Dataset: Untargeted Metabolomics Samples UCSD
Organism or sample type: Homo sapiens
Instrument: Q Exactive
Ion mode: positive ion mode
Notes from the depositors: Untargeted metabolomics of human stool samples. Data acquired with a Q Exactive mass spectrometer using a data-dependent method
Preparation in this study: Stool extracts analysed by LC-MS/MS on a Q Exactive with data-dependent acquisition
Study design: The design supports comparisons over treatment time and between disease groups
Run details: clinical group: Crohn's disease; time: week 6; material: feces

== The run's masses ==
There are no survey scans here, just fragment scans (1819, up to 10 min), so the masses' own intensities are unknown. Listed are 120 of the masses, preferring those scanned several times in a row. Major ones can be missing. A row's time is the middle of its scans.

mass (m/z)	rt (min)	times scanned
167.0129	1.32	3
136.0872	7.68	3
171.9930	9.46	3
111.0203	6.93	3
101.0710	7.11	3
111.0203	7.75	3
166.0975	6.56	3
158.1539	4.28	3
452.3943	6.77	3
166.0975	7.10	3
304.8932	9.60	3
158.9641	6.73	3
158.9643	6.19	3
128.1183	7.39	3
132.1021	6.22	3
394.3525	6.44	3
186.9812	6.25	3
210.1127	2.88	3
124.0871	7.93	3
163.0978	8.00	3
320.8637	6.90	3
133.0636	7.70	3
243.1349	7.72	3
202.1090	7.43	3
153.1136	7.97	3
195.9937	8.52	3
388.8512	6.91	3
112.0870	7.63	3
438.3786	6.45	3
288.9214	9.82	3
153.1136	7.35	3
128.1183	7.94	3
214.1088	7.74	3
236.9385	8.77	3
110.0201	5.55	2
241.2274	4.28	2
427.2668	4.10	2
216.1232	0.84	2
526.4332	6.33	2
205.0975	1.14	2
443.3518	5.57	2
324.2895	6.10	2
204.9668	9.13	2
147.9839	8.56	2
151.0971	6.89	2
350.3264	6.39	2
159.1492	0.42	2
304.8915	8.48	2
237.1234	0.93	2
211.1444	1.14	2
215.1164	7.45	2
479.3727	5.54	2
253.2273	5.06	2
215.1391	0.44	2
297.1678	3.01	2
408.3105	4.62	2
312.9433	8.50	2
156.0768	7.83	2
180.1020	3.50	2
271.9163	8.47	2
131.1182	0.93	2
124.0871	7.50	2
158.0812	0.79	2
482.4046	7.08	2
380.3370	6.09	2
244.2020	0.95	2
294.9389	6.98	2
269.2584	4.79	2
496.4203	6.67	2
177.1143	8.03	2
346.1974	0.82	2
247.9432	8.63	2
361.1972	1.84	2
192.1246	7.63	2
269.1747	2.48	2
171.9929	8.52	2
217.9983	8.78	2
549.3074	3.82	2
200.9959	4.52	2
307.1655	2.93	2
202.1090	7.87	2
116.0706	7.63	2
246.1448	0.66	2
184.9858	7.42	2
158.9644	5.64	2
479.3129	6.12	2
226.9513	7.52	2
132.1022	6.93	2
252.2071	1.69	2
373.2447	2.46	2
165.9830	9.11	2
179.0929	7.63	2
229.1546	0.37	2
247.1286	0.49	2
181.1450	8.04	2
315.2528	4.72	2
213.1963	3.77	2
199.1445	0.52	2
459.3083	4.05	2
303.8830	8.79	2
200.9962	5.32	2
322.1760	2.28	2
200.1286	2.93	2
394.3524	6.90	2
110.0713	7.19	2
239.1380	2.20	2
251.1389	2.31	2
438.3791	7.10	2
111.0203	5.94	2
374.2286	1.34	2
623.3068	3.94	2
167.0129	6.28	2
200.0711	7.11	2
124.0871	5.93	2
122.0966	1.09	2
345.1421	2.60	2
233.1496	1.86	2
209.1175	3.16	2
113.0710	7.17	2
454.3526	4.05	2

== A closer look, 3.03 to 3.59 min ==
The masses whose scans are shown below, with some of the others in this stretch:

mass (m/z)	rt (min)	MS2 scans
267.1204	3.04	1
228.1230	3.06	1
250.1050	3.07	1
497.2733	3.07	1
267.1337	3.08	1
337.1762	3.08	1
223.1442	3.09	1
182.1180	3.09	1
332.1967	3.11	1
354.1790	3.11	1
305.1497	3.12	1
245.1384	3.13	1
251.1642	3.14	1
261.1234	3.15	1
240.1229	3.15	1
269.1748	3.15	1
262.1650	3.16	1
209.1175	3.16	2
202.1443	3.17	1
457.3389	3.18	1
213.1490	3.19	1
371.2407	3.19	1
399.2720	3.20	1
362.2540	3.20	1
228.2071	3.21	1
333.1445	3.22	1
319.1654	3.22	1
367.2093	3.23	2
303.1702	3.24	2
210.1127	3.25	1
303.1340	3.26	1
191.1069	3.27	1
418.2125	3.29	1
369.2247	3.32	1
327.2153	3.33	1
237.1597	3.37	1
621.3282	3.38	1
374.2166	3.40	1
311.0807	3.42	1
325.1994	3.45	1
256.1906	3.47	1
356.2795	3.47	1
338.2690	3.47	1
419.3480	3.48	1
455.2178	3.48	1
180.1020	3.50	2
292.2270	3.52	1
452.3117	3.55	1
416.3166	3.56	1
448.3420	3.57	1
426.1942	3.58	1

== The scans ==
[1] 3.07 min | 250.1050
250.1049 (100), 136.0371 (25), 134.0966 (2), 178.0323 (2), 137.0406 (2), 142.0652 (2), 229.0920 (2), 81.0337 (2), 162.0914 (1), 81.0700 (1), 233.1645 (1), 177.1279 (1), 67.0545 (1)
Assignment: Likely formula C11H17NO4 ([M+Na]+, ion C11H17NNaO4+). (p = 0.86).
Assigned peaks:
  67.0545: C5H7+
  81.0337: C5H5O+
  81.0700: C6H9+
  134.0966: C9H12N+
  136.0371: C5H7NNaO2+
  142.0652: C10H8N+
  162.0914: C10H12NO+
  250.1049: C11H17NNaO4+ precursor

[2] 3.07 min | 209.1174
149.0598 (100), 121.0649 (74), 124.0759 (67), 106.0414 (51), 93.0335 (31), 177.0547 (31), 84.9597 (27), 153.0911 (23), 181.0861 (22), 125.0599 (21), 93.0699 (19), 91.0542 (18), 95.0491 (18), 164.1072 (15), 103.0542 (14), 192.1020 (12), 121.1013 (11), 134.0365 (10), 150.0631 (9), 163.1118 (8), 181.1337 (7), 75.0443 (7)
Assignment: Likely formula C12H16O3 ([M+H]+, ion C12H17O3+). (p = 0.75).
Assigned peaks:
  75.0443: C3H7O2+
  91.0542: C7H7+
  93.0335: C6H5O+
  93.0699: C7H9+
  95.0491: C6H7O+
  103.0542: C8H7+
  106.0414: C7H6O+•
  121.0649: C8H9O+ (loss of C4H8O2)
  121.1013: C9H13+ (loss of C3H4O3)
  125.0599: C7H9O2+ (loss of C5H8O)
  134.0365: C8H6O2+•
  149.0598: C9H9O2+ (loss of C3H8O)
  153.0911: C9H13O2+ (loss of C3H4O)
  163.1118: C11H15O+ (loss of CH2O2)
  181.0861: C10H13O3+ (loss of C2H4)

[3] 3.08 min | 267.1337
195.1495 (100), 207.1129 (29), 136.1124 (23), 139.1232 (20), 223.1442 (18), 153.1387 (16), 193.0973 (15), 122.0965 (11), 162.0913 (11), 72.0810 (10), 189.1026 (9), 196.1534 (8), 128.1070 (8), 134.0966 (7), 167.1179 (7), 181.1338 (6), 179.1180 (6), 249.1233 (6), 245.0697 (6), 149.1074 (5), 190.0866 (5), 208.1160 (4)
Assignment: Likely formula C13H18N2O4 ([M+H]+, ion C13H19N2O4+). (p = 0.93).
Assigned peaks:
  72.0810: C4H10N+
  122.0965: C8H12N+
  128.1070: C7H14NO+
  134.0966: C9H12N+
  136.1124: C9H14N+
  139.1232: C8H15N2+
  149.1074: C9H13N2+
  153.1387: C9H17N2+
  162.0913: C10H12NO+
  167.1179: C9H15N2O+
  179.1180: C10H15N2O+ (loss of C3H4O3)
  181.1338: C10H17N2O+ (loss of C3H2O3)
  189.1026: C11H13N2O+ (loss of C2H6O3)
  190.0866: C11H12NO2+ (loss of C2H7NO2)
  193.0973: C10H13N2O2+ (loss of C3H6O2)
  195.1495: C11H19N2O+ (loss of C2O3)
  207.1129: C11H15N2O2+ (loss of C2H4O2)
  223.1442: C12H19N2O2+ (loss of CO2)
  249.1233: C13H17N2O3+ (loss of H2O)
Ranked candidates for C13H18N2O4 [M+H]+:
  CC(=O)NCCCCCn1c(C=O)ccc1C(=O)O (in silico) (0.13)
  CC(=O)NCCCCC1=C(C(=O)O)N2C(=O)CC2C1 (0.04)
  CC(=O)NCCCCCn1cccc1C(=O)C(=O)O (in silico) (0.03)
  not listed (0.80)

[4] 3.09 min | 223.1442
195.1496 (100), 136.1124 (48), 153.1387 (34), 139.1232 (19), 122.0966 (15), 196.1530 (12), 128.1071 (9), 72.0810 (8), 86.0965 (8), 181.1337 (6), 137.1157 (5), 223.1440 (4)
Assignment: Ion formula C12H19N2O2+; adduct and structure open. (p = 1.00).
Assigned peaks:
  72.0810: C4H10N+
  86.0965: C5H12N+
  122.0966: C8H12N+
  128.1071: C7H14NO+ (loss of C5H5NO)
  136.1124: C9H14N+ (loss of C3H5NO2)
  139.1232: C8H15N2+ (loss of C4H4O2)
  153.1387: C9H17N2+ (loss of C3H2O2)
  181.1337: C10H17N2O+ (loss of C2H2O)
  195.1496: C11H19N2O+ (loss of CO)
  223.1440: C12H19N2O2+ precursor

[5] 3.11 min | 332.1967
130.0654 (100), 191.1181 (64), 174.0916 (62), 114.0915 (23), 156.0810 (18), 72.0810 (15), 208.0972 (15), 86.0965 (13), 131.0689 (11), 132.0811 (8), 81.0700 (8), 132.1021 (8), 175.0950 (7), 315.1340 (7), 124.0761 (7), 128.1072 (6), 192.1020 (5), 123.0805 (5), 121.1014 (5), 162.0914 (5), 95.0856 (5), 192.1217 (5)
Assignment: Likely formula C18H25N3O3 ([M+H]+, ion C18H26N3O3+). (p = 0.95). Likely class: Carboxylic acids and derivatives.
Assigned peaks:
  72.0810: C4H10N+
  81.0700: C6H9+
  86.0965: C5H12N+
  95.0856: C7H11+
  114.0915: C6H12NO+
  121.1014: C9H13+
  123.0805: C8H11O+
  124.0761: C7H10NO+
  128.1072: C7H14NO+
  130.0654: C9H8N+
  132.0811: C9H10N+
  132.1021: C6H14NO2+
  156.0810: C11H10N+
  162.0914: C10H12NO+
  174.0916: C11H12NO+
  191.1181: C11H15N2O+
  192.1020: C11H14NO2+
  208.0972: C11H14NO3+
Ranked candidates for C18H25N3O3 [M+H]+:
  CC(=O)NC(C(=O)NC(CO)Cc1c[nH]c2ccccc12)C(C)C (in silico) (0.19)
  not listed (0.81)

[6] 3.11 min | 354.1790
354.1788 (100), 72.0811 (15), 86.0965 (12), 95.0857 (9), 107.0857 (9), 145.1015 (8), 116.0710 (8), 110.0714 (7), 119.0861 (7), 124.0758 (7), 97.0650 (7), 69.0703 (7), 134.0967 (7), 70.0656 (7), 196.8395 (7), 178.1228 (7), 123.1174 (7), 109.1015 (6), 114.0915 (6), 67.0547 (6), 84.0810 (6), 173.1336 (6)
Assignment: Comes out with scan 5, and together they fit one molecule, C18H25N3O3, as [M+H]+ there and [M+Na]+ here. The ion is then C18H25N3NaO3+.
Assigned peaks:
  67.0547: C5H7+
  69.0703: C5H9+
  70.0656: C4H8N+
  72.0811: C4H10N+
  84.0810: C5H10N+
  86.0965: C5H12N+
  95.0857: C7H11+
  97.0650: C6H9O+
  107.0857: C8H11+
  109.1015: C8H13+
  110.0714: C5H8N3+
  114.0915: C6H12NO+
  116.0710: C5H10NO2+
  119.0861: C9H11+
  123.1174: C9H15+
  124.0758: C7H10NO+
  134.0967: C9H12N+
  145.1015: C11H13+
  173.1336: C13H17+
  178.1228: C11H16NO+
  354.1788: C18H25N3NaO3+ precursor

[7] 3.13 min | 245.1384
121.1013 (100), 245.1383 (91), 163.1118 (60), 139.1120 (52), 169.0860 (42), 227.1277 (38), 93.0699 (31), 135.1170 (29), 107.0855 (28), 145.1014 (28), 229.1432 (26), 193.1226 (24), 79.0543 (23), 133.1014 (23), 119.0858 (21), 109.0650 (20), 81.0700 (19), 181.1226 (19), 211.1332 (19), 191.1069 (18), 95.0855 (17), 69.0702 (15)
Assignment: Precursor ion composition C12H21O5+; no structure assigned.
Assigned peaks:
  69.0702: C5H9+
  79.0543: C6H7+
  81.0700: C6H9+
  93.0699: C7H9+
  95.0855: C7H11+
  107.0855: C8H11+
  109.0650: C7H9O+
  119.0858: C9H11+
  121.1013: C9H13+
  133.1014: C10H13+
  135.1170: C10H15+
  139.1120: C9H15O+
  145.1014: C11H13+
  163.1118: C11H15O+
  169.0860: C9H13O3+ (loss of C3H8O2)
  181.1226: C11H17O2+ (loss of CH2O2 + H2O)
  191.1069: C12H15O2+ (loss of 3 H2O)
  227.1277: C12H19O4+ (loss of H2O)
  245.1383: C12H21O5+ precursor

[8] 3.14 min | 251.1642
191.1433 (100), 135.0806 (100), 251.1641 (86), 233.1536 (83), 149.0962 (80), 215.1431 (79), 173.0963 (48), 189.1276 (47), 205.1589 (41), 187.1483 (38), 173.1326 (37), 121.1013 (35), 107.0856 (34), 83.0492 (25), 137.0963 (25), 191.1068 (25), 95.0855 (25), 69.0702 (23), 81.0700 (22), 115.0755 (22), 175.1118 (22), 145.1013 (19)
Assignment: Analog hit: 5-hydroxyculmorin | CC1(C)C(O)CCC2(C)C3C(O)CC2(C)C(O)C31 | [M+H-H2O]+ | delta +13.9793 | +O -H2. That gives C15H23O3+. The scaffold is a hypothesis.
Assigned peaks:
  69.0702: C5H9+
  81.0700: C6H9+
  83.0492: C5H7O+
  95.0855: C7H11+
  107.0856: C8H11+
  121.1013: C9H13+
  135.0806: C9H11O+
  137.0963: C9H13O+
  145.1013: C11H13+
  149.0962: C10H13O+
  173.0963: C12H13O+
  173.1326: C13H17+ (loss of C2H6O3)
  175.1118: C12H15O+ (loss of C3H8O2)
  189.1276: C13H17O+ (loss of C2H6O2)
  191.1433: C13H19O+ (loss of C2H4O2)
  205.1589: C14H21O+ (loss of CH2O2)
  215.1431: C15H19O+ (loss of 2 H2O)
  233.1536: C15H21O2+ (loss of H2O)
  251.1641: C15H23O3+ precursor

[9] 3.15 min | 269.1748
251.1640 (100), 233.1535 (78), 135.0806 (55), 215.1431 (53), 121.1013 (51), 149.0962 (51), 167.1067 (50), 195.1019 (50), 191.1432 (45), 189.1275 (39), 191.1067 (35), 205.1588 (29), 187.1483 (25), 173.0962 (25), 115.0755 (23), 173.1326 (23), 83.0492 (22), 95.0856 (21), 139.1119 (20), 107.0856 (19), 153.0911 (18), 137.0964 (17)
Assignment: Likely formula C15H24O4 ([M+H]+, ion C15H25O4+). (p = 0.88).
Assigned peaks:
  83.0492: C5H7O+
  95.0856: C7H11+
  107.0856: C8H11+
  115.0755: C6H11O2+
  121.1013: C9H13+
  135.0806: C9H11O+
  137.0964: C9H13O+
  139.1119: C9H15O+
  149.0962: C10H13O+
  153.0911: C9H13O2+
  167.1067: C10H15O2+
  173.0962: C12H13O+
  173.1326: C13H17+
  187.1483: C14H19+
  189.1275: C13H17O+
  191.1067: C12H15O2+
  191.1432: C13H19O+ (loss of C2H6O3)
  195.1019: C11H15O3+ (loss of C4H10O)
  205.1588: C14H21O+ (loss of CH2O2 + H2O)
  215.1431: C15H19O+ (loss of 3 H2O)
  233.1535: C15H21O2+ (loss of 2 H2O)
  251.1640: C15H23O3+ (loss of H2O)

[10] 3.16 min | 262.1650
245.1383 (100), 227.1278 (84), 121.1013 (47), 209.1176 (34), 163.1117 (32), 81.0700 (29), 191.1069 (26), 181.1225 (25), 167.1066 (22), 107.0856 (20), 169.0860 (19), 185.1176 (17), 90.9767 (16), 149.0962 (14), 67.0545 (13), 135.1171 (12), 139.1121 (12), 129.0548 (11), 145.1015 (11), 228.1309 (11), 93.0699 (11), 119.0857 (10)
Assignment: Ion formula C12H24NO5+; adduct and structure open. This scan alone may not settle the call. (p = 0.95).
Assigned peaks:
  67.0545: C5H7+
  81.0700: C6H9+
  93.0699: C7H9+
  107.0856: C8H11+
  119.0857: C9H11+
  121.1013: C9H13+
  129.0548: C6H9O3+
  135.1171: C10H15+
  139.1121: C9H15O+
  145.1015: C11H13+
  149.0962: C10H13O+
  163.1117: C11H15O+
  167.1066: C10H15O2+
  169.0860: C9H13O3+
  181.1225: C11H17O2+
  185.1176: C10H17O3+ (loss of C2H7NO2)
  191.1069: C12H15O2+
  209.1176: C12H17O3+ (loss of 2 H2O + NH3)
  227.1278: C12H19O4+ (loss of H2O + NH3)
  245.1383: C12H21O5+ (loss of NH3)

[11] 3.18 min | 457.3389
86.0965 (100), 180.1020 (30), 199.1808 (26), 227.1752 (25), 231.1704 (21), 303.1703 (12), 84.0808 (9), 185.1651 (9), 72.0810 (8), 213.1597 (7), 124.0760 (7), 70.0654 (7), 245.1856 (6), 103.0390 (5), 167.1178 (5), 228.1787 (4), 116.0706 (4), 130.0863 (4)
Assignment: Likely formula C23H44N4O5 ([M+H]+, ion C23H45N4O5+). (p = 0.97).
Assigned peaks:
  70.0654: C4H8N+
  72.0810: C4H10N+
  84.0808: C5H10N+
  86.0965: C5H12N+
  103.0390: C4H7O3+
  116.0706: C5H10NO2+
  124.0760: C7H10NO+
  130.0863: C6H12NO2+
  167.1178: C9H15N2O+
  180.1020: C10H14NO2+
  185.1651: C10H21N2O+
  199.1808: C11H23N2O+
  213.1597: C11H21N2O2+
  227.1752: C12H23N2O2+
  231.1704: C11H23N2O3+
  245.1856: C12H25N2O3+

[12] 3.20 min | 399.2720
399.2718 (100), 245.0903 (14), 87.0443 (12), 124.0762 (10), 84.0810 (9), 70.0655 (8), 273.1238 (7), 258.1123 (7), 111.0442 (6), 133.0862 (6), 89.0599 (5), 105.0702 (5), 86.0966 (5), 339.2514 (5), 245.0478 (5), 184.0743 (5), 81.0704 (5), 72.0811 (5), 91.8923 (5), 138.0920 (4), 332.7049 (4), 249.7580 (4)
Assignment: Neutral losses: C2H4O2 to 339.2514. By mass alone: 138.0920 C8H12NO+, 133.0862 C6H13O3+, 124.0762 C7H10NO+, 111.0442 C6H7O2+, 105.0702 C8H9+, 89.0599 C4H9O2+, 87.0443 C4H7O2+, 86.0966 C5H12N+, 84.0810 C5H10N+, 81.0704 C6H9+, 72.0811 C4H10N+, 70.0655 C4H8N+.

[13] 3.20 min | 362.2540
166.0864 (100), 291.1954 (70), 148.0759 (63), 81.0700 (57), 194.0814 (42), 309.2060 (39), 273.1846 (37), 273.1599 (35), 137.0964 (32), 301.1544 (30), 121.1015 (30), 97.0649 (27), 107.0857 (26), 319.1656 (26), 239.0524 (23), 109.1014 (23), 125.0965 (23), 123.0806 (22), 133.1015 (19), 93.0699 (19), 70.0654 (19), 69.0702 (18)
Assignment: Ion formula C18H36NO6+; adduct and structure open. (p = 0.99).
Assigned peaks:
  69.0702: C5H9+
  81.0700: C6H9+
  93.0699: C7H9+
  97.0649: C6H9O+
  107.0857: C8H11+
  109.1014: C8H13+
  121.1015: C9H13+
  123.0806: C8H11O+
  125.0965: C8H13O+
  133.1015: C10H13+
  137.0964: C9H13O+
  166.0864: C9H12NO2+
  194.0814: C10H12NO3+
  273.1846: C18H25O2+
  291.1954: C18H27O3+
  309.2060: C18H29O4+ (loss of 2 H2O + NH3)

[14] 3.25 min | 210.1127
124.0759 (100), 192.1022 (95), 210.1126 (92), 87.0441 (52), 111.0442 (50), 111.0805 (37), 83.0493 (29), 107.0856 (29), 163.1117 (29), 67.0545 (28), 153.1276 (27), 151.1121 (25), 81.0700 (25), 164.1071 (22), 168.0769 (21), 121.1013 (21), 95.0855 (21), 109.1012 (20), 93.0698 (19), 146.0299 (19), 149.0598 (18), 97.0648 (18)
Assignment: Ion formula C11H16NO3+; adduct and structure open. (p = 0.98).
Assigned peaks:
  67.0545: C5H7+
  81.0700: C6H9+
  83.0493: C5H7O+
  87.0441: C4H7O2+
  93.0698: C7H9+
  95.0855: C7H11+
  97.0648: C6H9O+
  107.0856: C8H11+
  109.1012: C8H13+
  111.0442: C6H7O2+ (loss of C5H9NO)
  111.0805: C7H11O+ (loss of C4H5NO2)
  121.1013: C9H13+ (loss of C2H3NO3)
  124.0759: C7H10NO+ (loss of C4H6O2)
  149.0598: C9H9O2+ (loss of C2H7NO)
  151.1121: C10H15O+ (loss of CHNO2)
  164.1071: C10H14NO+ (loss of CH2O2)
  192.1022: C11H14NO2+ (loss of H2O)
  210.1126: C11H16NO3+ precursor
Ranked candidates for C11H15NO3 [M+H]+:
  CN1C(=O)C2(C)C3CCC(O3)C2(C)C1=O (0.36)
  4-(4-methoxyanilino)butanoic acid, COc1ccc(NCCCC(=O)O)cc1 (0.13)
  7,7-dimethyl-2-oxo-1,8-dioxaspiro[4.5]decane-4-carbonitrile, CC1(C)CC2(CCO1)OC(=O)CC2C#N (0.05)
  4-(2,6-dimethyl-4-oxo-1-pyridinyl)butanoic acid, Cc1cc(=O)cc(C)n1CCCC(=O)O (0.04)
  not listed (0.42)

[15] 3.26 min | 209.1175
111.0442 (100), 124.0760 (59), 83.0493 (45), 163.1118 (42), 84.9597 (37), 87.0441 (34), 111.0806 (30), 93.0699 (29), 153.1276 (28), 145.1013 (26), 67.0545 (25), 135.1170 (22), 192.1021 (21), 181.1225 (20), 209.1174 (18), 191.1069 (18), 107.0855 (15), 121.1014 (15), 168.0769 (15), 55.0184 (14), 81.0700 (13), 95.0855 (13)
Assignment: Ion formula C12H17O3+; adduct and structure open. (p = 1.00).
Assigned peaks:
  55.0184: C3H3O+
  67.0545: C5H7+
  81.0700: C6H9+
  83.0493: C5H7O+
  87.0441: C4H7O2+
  93.0699: C7H9+
  95.0855: C7H11+
  107.0855: C8H11+
  111.0442: C6H7O2+ (loss of C6H10O)
  111.0806: C7H11O+ (loss of C5H6O2)
  121.1014: C9H13+ (loss of C3H4O3)
  135.1170: C10H15+ (loss of C2H2O3)
  145.1013: C11H13+ (loss of CH2O2 + H2O)
  153.1276: C10H17O+ (loss of C2O2)
  163.1118: C11H15O+ (loss of CH2O2)
  181.1225: C11H17O2+ (loss of CO)
  191.1069: C12H15O2+ (loss of H2O)
  209.1174: C12H17O3+ precursor

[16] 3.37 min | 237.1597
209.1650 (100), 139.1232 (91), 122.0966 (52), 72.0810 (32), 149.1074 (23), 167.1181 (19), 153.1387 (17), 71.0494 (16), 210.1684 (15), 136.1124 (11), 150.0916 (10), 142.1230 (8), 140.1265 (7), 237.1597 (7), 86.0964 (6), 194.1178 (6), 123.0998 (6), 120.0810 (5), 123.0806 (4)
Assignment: Ion formula probably C13H21N2O2+. (p = 0.70).
Assigned peaks:
  71.0494: C4H7O+
  72.0810: C4H10N+
  86.0964: C5H12N+
  120.0810: C8H10N+
  122.0966: C8H12N+
  123.0806: C8H11O+
  136.1124: C9H14N+
  139.1232: C8H15N2+ (loss of C5H6O2)
  142.1230: C8H16NO+ (loss of C5H5NO)
  149.1074: C9H13N2+ (loss of C4H8O2)
  150.0916: C9H12NO+ (loss of C4H9NO)
  153.1387: C9H17N2+ (loss of C4H4O2)
  167.1181: C9H15N2O+ (loss of C4H6O)
  194.1178: C11H16NO2+ (loss of C2H5N)
  209.1650: C12H21N2O+ (loss of CO)
  237.1597: C13H21N2O2+ precursor

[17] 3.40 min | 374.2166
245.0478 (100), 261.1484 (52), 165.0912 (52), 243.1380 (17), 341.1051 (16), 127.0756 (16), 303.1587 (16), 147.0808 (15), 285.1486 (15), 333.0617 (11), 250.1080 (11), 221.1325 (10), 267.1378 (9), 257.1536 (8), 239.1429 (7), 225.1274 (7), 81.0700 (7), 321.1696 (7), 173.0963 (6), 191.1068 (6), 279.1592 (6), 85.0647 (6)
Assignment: By mass alone: 127.0756 C7H11O2+, 85.0647 C5H9O+, 81.0700 C6H9+.

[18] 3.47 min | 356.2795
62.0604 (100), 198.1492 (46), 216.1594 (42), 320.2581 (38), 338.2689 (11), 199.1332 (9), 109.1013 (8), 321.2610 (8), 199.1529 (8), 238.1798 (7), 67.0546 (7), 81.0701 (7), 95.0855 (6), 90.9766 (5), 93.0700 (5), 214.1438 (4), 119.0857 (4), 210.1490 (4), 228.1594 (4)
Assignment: Likely formula C20H37NO4 ([M+H]+, ion C20H38NO4+). (p = 0.90).
Assigned peaks:
  62.0604: C2H8NO+
  67.0546: C5H7+
  81.0701: C6H9+
  93.0700: C7H9+
  95.0855: C7H11+
  109.1013: C8H13+
  119.0857: C9H11+
  198.1492: C11H20NO2+
  199.1332: C11H19O3+
  210.1490: C12H20NO2+
  214.1438: C11H20NO3+
  216.1594: C11H22NO3+
  228.1594: C12H22NO3+
  238.1798: C14H24NO2+
  320.2581: C20H34NO2+ (loss of 2 H2O)
  338.2689: C20H36NO3+ (loss of H2O)

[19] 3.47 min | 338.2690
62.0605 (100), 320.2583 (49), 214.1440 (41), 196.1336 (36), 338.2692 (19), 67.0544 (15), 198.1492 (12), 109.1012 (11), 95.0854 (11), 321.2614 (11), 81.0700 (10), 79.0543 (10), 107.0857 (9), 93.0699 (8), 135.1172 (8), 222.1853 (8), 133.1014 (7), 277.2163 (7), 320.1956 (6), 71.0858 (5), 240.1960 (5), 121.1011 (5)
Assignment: Comes out with scan 18, and the two masses fit one molecule, C20H37NO4, as [M+H]+ there and [M+H-H2O]+ here. So this ion is probably C20H36NO3+.
Assigned peaks:
  62.0605: C2H8NO+
  67.0544: C5H7+
  71.0858: C5H11+
  79.0543: C6H7+
  81.0700: C6H9+
  93.0699: C7H9+
  95.0854: C7H11+
  107.0857: C8H11+
  109.1012: C8H13+
  121.1011: C9H13+
  133.1014: C10H13+
  135.1172: C10H15+
  196.1336: C11H18NO2+
  198.1492: C11H20NO2+
  214.1440: C11H20NO3+
  222.1853: C14H24NO+
  240.1960: C14H26NO2+ (loss of C6H10O)
  277.2163: C18H29O2+ (loss of C2H7NO)
  320.2583: C20H34NO2+ (loss of H2O)
  338.2692: C20H36NO3+ precursor

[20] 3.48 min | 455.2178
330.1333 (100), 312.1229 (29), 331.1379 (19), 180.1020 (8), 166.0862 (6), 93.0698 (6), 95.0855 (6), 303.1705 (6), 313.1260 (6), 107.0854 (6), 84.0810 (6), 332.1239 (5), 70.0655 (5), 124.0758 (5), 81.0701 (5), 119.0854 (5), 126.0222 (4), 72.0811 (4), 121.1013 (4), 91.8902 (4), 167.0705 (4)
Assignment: Ion formula probably C25H31N2O6+. (p = 0.51).
Assigned peaks:
  70.0655: C4H8N+
  72.0811: C4H10N+
  81.0701: C6H9+
  84.0810: C5H10N+
  93.0698: C7H9+
  95.0855: C7H11+
  107.0854: C8H11+
  119.0854: C9H11+
  121.1013: C9H13+
  124.0758: C7H10NO+
  166.0862: C9H12NO2+
  167.0705: C9H11O3+
  180.1020: C10H14NO2+
  303.1705: C17H23N2O3+
  312.1229: C18H18NO4+
  330.1333: C18H20NO5+

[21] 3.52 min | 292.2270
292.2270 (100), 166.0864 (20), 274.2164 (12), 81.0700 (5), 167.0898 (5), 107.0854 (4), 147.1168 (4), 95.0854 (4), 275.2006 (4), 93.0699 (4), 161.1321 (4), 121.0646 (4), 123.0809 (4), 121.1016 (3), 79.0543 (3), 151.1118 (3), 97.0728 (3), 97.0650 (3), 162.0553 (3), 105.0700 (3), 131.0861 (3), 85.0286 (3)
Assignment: Ion formula C18H30NO2+; adduct and structure open. (p = 0.97).
Assigned peaks:
  79.0543: C6H7+
  81.0700: C6H9+
  85.0286: C4H5O2+
  93.0699: C7H9+
  95.0854: C7H11+
  97.0650: C6H9O+
  105.0700: C8H9+
  107.0854: C8H11+
  121.0646: C8H9O+
  121.1016: C9H13+
  123.0809: C8H11O+
  131.0861: C10H11+
  147.1168: C11H15+
  151.1118: C10H15O+
  161.1321: C12H17+
  166.0864: C9H12NO2+
  274.2164: C18H28NO+ (loss of H2O)
  275.2006: C18H27O2+ (loss of NH3)
  292.2270: C18H30NO2+ precursor

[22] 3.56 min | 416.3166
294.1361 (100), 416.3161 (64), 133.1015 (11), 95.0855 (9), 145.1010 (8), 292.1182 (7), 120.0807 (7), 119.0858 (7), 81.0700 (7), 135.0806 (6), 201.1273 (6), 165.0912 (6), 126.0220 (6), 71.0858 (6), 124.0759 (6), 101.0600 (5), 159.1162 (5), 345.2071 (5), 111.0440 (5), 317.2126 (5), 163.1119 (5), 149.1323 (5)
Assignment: Ion formula probably C26H42NO3+. Some main peaks are unassigned, so the spectrum may be mixed.

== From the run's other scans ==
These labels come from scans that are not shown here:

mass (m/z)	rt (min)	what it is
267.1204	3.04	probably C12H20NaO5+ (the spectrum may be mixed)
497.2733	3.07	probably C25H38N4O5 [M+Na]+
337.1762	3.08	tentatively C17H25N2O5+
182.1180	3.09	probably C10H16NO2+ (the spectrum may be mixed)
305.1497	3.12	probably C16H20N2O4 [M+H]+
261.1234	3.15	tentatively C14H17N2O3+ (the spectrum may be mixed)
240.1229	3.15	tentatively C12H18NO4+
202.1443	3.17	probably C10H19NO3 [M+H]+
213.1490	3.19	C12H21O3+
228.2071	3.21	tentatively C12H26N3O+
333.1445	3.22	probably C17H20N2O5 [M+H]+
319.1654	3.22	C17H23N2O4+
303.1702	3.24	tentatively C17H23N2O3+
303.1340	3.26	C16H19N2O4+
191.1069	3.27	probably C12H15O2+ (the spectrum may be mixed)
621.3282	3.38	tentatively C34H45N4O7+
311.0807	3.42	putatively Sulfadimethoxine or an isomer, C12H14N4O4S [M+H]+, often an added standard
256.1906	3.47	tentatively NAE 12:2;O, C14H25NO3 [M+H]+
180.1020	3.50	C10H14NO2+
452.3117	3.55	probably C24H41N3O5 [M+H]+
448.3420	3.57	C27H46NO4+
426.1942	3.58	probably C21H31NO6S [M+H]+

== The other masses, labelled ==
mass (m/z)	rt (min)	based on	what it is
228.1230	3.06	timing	probably [M+H]+ of the molecule that gives 250.1050 (C11H17NO4)
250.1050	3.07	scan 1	probably C11H17NO4 [M+Na]+
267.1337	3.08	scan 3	probably C13H18N2O4 [M+H]+
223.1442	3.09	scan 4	C12H19N2O2+
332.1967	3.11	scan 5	probably C18H25N3O3 [M+H]+
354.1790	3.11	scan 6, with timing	probably [M+Na]+ of the molecule that gives 332.1967 (C18H25N3O3)
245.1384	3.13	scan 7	C12H21O5+
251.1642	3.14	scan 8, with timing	probably [M+H-H2O]+ of the molecule that gives 269.1748 (C15H24O4)
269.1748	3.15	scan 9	probably C15H24O4 [M+H]+
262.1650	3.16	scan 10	probably C12H24NO5+
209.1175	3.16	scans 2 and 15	probably C12H16O3 [M+H]+
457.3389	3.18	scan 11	probably C23H44N4O5 [M+H]+
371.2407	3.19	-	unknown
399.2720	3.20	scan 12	unknown
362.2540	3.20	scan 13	C18H36NO6+
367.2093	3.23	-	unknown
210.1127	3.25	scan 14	C11H16NO3+
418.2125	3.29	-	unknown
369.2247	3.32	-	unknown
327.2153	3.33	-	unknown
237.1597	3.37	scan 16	tentatively C13H21N2O2+
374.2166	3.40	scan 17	unknown
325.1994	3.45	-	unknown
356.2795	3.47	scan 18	probably C20H37NO4 [M+H]+
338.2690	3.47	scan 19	C20H36NO3+
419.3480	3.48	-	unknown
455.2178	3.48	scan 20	tentatively C25H31N2O6+
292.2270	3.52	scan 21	C18H30NO2+
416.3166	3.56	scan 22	tentatively C26H42NO3+ (the spectrum may be mixed)

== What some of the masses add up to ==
- At 3.07 min, 2 masses probably come from one molecule, C11H17NO4: 250.1050 [M+Na]+ and 228.1230 [M+H]+.
- At 3.11 min, 2 masses probably come from one molecule, C18H25N3O3: 332.1967 [M+H]+ and 354.1790 [M+Na]+.
- At 3.15 min, 2 masses probably come from one molecule, C15H24O4: 269.1748 [M+H]+ and 251.1642 [M+H-H2O]+.